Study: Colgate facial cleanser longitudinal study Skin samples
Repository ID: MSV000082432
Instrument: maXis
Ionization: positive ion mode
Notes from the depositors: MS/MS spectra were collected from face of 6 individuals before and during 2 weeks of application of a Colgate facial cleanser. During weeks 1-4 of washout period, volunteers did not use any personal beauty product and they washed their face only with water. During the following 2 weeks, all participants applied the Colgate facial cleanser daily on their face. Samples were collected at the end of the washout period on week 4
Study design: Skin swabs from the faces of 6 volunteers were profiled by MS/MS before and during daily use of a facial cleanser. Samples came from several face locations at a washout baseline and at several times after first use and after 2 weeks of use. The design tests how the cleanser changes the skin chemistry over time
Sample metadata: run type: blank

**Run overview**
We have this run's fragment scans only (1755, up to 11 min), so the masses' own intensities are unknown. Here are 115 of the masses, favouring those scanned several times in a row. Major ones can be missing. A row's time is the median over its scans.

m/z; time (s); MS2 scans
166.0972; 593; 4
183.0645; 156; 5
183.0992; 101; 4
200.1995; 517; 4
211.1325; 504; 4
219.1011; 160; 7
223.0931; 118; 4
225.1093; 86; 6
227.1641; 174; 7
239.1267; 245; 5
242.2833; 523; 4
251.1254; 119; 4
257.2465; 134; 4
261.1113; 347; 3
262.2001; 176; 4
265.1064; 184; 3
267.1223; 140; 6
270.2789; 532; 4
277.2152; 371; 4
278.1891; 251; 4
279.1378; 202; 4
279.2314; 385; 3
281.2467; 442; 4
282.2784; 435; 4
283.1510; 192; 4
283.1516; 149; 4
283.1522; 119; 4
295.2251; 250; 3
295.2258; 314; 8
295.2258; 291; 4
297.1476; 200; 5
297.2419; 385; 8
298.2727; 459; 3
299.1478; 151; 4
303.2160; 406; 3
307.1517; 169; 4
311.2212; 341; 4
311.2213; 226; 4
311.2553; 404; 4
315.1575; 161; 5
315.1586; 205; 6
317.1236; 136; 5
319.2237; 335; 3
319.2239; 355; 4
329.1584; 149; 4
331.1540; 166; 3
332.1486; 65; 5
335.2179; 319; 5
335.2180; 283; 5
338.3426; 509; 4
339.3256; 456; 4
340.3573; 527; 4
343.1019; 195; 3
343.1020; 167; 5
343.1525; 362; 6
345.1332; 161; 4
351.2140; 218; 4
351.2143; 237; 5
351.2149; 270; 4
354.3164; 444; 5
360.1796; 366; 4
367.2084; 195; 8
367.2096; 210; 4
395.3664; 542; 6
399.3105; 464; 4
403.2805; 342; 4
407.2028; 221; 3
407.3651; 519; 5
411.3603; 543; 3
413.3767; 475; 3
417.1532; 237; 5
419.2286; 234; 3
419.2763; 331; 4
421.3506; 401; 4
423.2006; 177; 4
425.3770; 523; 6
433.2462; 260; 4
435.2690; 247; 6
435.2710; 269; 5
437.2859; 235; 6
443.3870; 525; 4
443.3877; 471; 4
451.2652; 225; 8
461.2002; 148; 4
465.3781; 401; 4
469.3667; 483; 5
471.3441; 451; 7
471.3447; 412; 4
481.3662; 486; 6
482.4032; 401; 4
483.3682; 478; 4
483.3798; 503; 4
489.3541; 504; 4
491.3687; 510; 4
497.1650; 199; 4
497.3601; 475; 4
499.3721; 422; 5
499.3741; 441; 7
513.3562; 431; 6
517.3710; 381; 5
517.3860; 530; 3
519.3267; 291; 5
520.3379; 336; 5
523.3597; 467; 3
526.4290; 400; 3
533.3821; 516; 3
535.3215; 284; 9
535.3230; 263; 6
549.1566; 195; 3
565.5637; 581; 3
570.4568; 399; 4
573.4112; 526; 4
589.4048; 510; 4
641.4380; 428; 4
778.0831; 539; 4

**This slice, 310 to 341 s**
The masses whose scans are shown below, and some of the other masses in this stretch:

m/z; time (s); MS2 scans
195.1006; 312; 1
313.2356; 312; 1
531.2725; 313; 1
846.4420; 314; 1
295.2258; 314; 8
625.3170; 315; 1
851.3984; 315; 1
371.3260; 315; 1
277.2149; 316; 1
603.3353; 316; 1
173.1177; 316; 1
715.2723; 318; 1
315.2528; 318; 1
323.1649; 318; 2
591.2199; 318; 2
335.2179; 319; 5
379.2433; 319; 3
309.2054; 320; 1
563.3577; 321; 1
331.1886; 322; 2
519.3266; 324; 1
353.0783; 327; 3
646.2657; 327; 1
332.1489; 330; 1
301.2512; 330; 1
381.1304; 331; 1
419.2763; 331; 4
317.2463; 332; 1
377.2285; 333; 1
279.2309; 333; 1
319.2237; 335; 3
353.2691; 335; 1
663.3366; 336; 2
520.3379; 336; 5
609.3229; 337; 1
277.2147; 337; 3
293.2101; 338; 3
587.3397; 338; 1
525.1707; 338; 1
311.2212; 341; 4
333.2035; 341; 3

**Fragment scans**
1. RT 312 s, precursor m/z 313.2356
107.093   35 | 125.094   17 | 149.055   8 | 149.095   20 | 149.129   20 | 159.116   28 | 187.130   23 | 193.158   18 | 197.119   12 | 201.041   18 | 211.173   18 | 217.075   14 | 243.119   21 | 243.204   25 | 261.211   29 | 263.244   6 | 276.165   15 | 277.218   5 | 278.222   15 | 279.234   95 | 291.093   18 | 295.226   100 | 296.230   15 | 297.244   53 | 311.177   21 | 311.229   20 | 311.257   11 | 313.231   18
Ion formula probably C18H33O4+.

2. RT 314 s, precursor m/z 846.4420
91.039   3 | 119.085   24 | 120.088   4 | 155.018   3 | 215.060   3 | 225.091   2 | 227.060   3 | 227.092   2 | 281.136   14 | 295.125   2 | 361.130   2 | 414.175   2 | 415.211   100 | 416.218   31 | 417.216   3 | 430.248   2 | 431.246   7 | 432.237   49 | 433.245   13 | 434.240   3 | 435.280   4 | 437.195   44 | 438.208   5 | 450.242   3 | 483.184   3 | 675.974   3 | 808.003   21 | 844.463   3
Likely formula C24H30O6 ([2M+NH4]+, ion C48H64NO12+). Another ion of the same compound would help confirm this.
Peak assignments:
  438.208: C29H28NO3+
  437.195: C26H29O6+
  432.237: C24H34NO6+
  415.211: C24H31O6+
  281.136: C15H21O5+
  119.085: C9H11+

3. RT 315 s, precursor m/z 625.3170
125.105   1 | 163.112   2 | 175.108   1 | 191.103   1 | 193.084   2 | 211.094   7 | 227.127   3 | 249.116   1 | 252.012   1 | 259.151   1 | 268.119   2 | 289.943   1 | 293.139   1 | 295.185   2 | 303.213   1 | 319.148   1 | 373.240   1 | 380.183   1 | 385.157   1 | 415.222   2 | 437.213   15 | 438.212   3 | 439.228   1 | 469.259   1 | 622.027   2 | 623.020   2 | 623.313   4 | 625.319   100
Ion formula probably C30H50NaO12+.
Peak assignments:
  469.259: C28H37O6+
  439.228: C21H36NaO8+
  303.213: C23H27+
  293.139: C16H21O5+
  259.151: C11H24NaO5+
  227.127: C12H19O4+
  211.094: C9H16NaO4+
  191.103: C10H16NaO2+
  175.108: C10H16NaO+
  163.112: C11H15O+

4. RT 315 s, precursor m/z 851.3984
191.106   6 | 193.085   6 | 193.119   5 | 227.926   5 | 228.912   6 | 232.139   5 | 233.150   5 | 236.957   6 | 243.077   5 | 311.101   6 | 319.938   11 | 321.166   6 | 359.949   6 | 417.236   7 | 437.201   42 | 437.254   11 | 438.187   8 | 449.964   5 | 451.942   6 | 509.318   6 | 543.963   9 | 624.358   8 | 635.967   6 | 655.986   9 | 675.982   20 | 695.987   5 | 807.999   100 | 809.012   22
Appears at about the same time as scan 2, and together they fit one molecule, C24H30O6, as [2M+NH4]+ there and [2M+Na]+ here. That would make the ion C48H60NaO12+.

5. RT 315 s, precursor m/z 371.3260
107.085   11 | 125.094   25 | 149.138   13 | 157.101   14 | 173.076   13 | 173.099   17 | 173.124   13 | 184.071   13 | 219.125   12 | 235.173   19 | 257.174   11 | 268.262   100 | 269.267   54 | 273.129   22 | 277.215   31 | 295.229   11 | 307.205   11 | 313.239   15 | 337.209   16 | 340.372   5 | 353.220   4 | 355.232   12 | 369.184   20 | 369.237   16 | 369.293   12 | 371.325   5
Ion formula probably C21H43N2O3+. Much of the strong signal is not assigned to this ion.

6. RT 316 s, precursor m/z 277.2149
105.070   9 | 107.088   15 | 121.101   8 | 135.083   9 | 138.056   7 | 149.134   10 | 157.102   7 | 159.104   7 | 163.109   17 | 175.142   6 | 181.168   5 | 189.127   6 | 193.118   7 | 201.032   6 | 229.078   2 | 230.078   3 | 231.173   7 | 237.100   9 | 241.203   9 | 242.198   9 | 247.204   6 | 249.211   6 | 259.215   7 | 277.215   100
The ion is C18H29O2+. This scan alone may not settle the call.

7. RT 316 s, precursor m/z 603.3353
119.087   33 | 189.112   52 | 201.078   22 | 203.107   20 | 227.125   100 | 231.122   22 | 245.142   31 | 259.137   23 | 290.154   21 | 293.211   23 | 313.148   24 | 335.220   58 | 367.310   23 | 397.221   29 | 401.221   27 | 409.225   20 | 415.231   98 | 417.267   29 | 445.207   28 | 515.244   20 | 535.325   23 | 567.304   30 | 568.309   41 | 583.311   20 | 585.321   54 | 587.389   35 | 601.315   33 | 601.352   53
The ion is C30H51O12+. This scan alone may not settle the call.

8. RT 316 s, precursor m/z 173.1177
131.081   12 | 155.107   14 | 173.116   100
Likely formula C9H16O3 ([M+H]+, ion C9H17O3+). This scan alone may not settle the call.
Peak assignments:
  173.116: C9H17O3+ (precursor)
  155.107: C9H15O2+ loss of H2O

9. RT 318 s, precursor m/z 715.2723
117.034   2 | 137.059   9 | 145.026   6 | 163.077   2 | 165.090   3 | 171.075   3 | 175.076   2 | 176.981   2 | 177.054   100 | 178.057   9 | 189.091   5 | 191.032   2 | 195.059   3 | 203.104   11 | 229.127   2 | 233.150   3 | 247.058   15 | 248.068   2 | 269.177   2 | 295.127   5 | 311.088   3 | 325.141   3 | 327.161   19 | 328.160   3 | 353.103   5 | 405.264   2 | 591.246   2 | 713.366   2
[M+H]+ of C40H42O12, probably COc1cc(C=CC(=O)OCC(Cc2ccc(O)c(OC)c2)C(COC(=O)C=Cc2ccc(O)c(OC)c2)Cc2ccc(O)c(OC)c2)ccc1O. Likely class: Dibenzylbutane lignans.
Structure candidates for C40H42O12 [M+H]+, most likely first:
  COc1cc(C=CC(=O)OCC(Cc2ccc(O)c(OC)c2)C(COC(=O)C=Cc2ccc(O)c(OC)c2)Cc2ccc(O)c(OC)c2)ccc1O 0.71
  COc1ccc(C=CC(=O)OCC(Cc2ccc(O)c(OC)c2)C(COC(=O)C=Cc2ccc(O)c(OC)c2)Cc2ccc(O)c(OC)c2)cc1O 0.04
  other 0.25
Peak assignments:
  353.103: C20H17O6+
  327.161: C20H23O4+
  247.058: C13H11O5+
  189.091: C12H13O2+
  177.054: C10H9O3+ feruloyl acylium
  137.059: C8H9O2+

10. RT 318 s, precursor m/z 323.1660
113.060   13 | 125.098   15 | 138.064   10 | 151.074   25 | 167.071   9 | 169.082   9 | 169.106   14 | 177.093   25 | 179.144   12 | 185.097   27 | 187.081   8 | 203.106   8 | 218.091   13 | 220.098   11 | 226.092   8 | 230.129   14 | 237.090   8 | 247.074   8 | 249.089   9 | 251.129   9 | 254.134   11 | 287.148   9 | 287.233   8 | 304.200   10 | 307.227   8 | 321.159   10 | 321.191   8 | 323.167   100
Ion formula probably C16H28NaO3S+. Another ion of the same compound would help confirm this.

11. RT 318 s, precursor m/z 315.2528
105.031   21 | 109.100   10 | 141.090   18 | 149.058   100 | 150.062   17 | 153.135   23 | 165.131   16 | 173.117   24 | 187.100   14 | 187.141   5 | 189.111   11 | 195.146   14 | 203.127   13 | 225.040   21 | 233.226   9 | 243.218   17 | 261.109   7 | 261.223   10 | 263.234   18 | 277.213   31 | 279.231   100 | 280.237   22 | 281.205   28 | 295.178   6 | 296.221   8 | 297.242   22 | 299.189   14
Likely formula C18H34O4 ([M+H]+, ion C18H35O4+).

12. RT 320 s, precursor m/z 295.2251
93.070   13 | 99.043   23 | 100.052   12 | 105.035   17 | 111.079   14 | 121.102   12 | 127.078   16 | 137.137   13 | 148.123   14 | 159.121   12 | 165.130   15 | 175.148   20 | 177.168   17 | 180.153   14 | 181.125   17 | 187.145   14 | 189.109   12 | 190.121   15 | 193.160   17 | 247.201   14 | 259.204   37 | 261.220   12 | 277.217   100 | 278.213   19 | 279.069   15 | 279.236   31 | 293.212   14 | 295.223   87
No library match. Formula: undetermined. Precursor loses 2 H2O to 259.204. Small ions: 121.102 C9H13+, 93.070 C7H9+.

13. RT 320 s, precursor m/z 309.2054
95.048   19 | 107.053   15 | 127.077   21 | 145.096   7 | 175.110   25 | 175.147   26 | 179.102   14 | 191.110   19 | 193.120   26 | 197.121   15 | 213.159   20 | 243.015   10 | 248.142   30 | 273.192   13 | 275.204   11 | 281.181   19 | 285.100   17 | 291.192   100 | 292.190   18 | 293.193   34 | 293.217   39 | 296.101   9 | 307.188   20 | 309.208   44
The ion is C18H29O4+. This scan alone may not settle the call.

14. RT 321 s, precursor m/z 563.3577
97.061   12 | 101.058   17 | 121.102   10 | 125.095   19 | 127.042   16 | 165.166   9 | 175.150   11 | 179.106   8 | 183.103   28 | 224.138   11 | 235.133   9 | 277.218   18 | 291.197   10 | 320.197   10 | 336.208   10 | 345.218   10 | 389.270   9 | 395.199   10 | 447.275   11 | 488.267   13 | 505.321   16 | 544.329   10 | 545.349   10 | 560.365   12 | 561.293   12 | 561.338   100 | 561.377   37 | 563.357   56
Ion formula probably C32H51O8+.

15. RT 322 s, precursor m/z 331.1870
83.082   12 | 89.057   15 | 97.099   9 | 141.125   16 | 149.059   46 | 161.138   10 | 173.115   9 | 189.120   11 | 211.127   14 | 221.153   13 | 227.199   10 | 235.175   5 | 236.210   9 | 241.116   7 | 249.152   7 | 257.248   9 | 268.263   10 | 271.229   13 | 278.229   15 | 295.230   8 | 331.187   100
Ion formula probably C18H28NaO4+.

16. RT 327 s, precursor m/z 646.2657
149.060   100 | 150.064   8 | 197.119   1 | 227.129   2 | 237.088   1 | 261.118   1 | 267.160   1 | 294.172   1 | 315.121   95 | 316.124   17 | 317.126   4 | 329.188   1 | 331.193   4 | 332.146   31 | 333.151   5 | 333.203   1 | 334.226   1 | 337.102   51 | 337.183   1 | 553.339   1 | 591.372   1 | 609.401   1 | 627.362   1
[2M+NH4]+ of C18H18O5; best candidate, uncertain: Diethylene glycol dibenzoate, O=C(OCCOCCOC(=O)c1ccccc1)c1ccccc1. Another ion of the same compound would help confirm this.
Peak assignments:
  315.121: C18H19O5+
  149.060: C9H9O2+

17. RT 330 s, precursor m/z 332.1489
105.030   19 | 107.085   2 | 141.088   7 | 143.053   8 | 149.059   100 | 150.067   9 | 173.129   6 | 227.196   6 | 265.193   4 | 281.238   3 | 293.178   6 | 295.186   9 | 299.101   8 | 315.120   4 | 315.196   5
Comes out with scan 16, and together they fit one molecule, C18H18O5, as [2M+NH4]+ there and [M+NH4]+ here. [M+NH4]+ of C18H18O5, probably Diethylene glycol dibenzoate, O=C(OCCOCCOC(=O)c1ccccc1)c1ccccc1. This scan alone may not settle the call.
Structure candidates for C18H18O5 [M+NH4]+, most likely first:
  Diethylene glycol dibenzoate, O=C(OCCOCCOC(=O)c1ccccc1)c1ccccc1 0.73
  other 0.27
Peak assignments:
  315.120: C18H19O5+ loss of NH3
  149.059: C9H9O2+

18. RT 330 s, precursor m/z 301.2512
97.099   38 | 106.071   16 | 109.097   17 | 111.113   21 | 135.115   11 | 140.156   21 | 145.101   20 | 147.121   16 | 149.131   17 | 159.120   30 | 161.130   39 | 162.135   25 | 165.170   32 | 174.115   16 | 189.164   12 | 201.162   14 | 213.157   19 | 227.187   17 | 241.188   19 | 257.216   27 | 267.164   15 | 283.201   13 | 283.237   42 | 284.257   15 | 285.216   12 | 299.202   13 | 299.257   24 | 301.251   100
The ion is C21H33O+. Much of the strong signal is not assigned to this ion.

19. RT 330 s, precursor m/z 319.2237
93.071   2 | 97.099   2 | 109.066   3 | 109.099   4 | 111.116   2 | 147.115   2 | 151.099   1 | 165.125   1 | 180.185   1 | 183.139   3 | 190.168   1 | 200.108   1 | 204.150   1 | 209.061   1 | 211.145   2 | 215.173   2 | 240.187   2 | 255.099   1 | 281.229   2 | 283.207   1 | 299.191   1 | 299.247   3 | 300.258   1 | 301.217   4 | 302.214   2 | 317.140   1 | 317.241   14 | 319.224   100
Ion formula probably C20H31O3+. This scan alone may not settle the call.

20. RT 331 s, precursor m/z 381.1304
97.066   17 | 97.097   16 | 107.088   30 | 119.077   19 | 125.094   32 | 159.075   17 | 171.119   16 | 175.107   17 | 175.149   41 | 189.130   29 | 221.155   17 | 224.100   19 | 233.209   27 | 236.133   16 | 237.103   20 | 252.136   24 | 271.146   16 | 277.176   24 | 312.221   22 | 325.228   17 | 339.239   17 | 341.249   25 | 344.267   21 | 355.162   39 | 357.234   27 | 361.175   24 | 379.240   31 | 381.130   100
Ion formula probably C20H22NaO6+. Much of the strong signal is not assigned to this ion.

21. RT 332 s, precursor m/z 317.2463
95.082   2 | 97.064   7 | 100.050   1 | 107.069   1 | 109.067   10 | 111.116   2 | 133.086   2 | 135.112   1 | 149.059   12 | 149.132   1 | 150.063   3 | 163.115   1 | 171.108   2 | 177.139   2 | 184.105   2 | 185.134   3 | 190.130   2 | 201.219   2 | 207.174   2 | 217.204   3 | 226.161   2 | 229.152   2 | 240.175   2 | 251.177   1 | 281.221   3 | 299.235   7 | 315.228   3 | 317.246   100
The ion is C21H33O2+.

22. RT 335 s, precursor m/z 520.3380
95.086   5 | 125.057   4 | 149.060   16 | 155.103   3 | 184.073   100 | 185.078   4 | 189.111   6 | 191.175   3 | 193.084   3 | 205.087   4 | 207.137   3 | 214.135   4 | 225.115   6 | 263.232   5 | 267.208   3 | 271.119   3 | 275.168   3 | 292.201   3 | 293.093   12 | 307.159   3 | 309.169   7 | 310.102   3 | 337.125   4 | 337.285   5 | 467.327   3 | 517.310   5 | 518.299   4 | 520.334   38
[M+H]+ of LPC 18:2, C26H50NO7P (rule-based lipid annotation).
Peak assignments:
  520.334: C26H51NO7P+ (precursor)
  337.285: C18H42O3P+
  189.111: C9H17O4+
  184.073: C5H15NO4P+
  149.060: C9H9O2+
  95.086: C7H11+

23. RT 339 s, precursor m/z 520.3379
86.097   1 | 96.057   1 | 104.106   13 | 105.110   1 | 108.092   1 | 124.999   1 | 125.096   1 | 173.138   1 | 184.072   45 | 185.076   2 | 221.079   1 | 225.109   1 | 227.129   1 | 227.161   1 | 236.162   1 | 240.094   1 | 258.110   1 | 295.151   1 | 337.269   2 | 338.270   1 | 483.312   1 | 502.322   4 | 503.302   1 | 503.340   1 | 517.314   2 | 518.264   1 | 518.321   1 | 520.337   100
LPC 18:2, C26H50NO7P, [M+H]+; lysophosphatidylcholine by its class-specific fragments.
Peak assignments:
  520.337: C26H51NO7P+ (precursor)
  184.072: C5H15NO4P+
  104.106: C5H14NO+

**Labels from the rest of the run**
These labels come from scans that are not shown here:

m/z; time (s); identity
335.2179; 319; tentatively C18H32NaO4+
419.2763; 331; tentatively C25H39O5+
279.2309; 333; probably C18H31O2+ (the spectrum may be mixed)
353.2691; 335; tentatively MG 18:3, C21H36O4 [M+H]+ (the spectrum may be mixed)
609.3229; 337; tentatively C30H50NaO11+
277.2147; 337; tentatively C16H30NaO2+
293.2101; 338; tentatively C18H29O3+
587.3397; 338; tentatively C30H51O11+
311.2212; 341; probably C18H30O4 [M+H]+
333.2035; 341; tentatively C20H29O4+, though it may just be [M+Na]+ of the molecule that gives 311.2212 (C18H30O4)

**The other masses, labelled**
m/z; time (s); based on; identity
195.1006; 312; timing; probably [M+Na]+ of the molecule that gives 173.1177 (C9H16O3)
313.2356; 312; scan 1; tentatively C18H33O4+
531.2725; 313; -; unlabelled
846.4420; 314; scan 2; probably C24H30O6 [2M+NH4]+
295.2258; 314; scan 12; unlabelled
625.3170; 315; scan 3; tentatively C30H50NaO12+
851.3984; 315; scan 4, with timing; probably [2M+Na]+ of the molecule that gives 846.4420 (C24H30O6)
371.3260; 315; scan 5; tentatively C21H43N2O3+ (the spectrum may be mixed)
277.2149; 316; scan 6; probably C18H29O2+
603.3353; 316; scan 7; probably C30H51O12+
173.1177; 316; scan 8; probably C9H16O3 [M+H]+
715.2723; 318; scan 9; likely COc1cc(C=CC(=O)OCC(Cc2ccc(O)c(OC)c2)C(COC(=O)C=Cc2ccc(O)c(OC)c2)Cc2ccc(O)c(OC)c2)ccc1O, C40H42O12 [M+H]+
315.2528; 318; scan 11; probably C18H34O4 [M+H]+
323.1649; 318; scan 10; tentatively C16H28NaO3S+
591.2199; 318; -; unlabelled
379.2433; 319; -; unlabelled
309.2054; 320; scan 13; probably C18H29O4+
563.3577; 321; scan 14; tentatively C32H51O8+
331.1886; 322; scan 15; tentatively C18H28NaO4+
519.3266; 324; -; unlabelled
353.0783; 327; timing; probably [M+K]+ of the molecule that gives 332.1489 (likely Diethylene glycol dibenzoate), usually a lab contaminant
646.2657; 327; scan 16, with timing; probably [2M+NH4]+ of the molecule that gives 332.1489 (likely Diethylene glycol dibenzoate), usually a lab contaminant
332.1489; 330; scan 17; likely Diethylene glycol dibenzoate, C18H18O5 [M+NH4]+, usually a lab contaminant
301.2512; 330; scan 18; probably C21H33O+ (the spectrum may be mixed)
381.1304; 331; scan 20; tentatively C20H22NaO6+ (the spectrum may be mixed)
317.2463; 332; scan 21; probably C21H33O2+
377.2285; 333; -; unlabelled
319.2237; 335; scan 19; tentatively C20H31O3+
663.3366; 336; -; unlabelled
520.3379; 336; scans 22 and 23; LPC 18:2, C26H50NO7P [M+H]+
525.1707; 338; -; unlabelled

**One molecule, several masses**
- At 314 s, 2 masses probably come from one molecule, C24H30O6: 846.4420 [2M+NH4]+ and 851.3984 [2M+Na]+.
- At 316 s, 2 masses probably come from one molecule, C9H16O3: 173.1177 [M+H]+ and 195.1006 [M+Na]+.
- At 330 s, 3 masses probably come from one molecule, likely Diethylene glycol dibenzoate (C18H18O5), usually a lab contaminant: 332.1489 [M+NH4]+, 353.0783 [M+K]+ and 646.2657 [2M+NH4]+.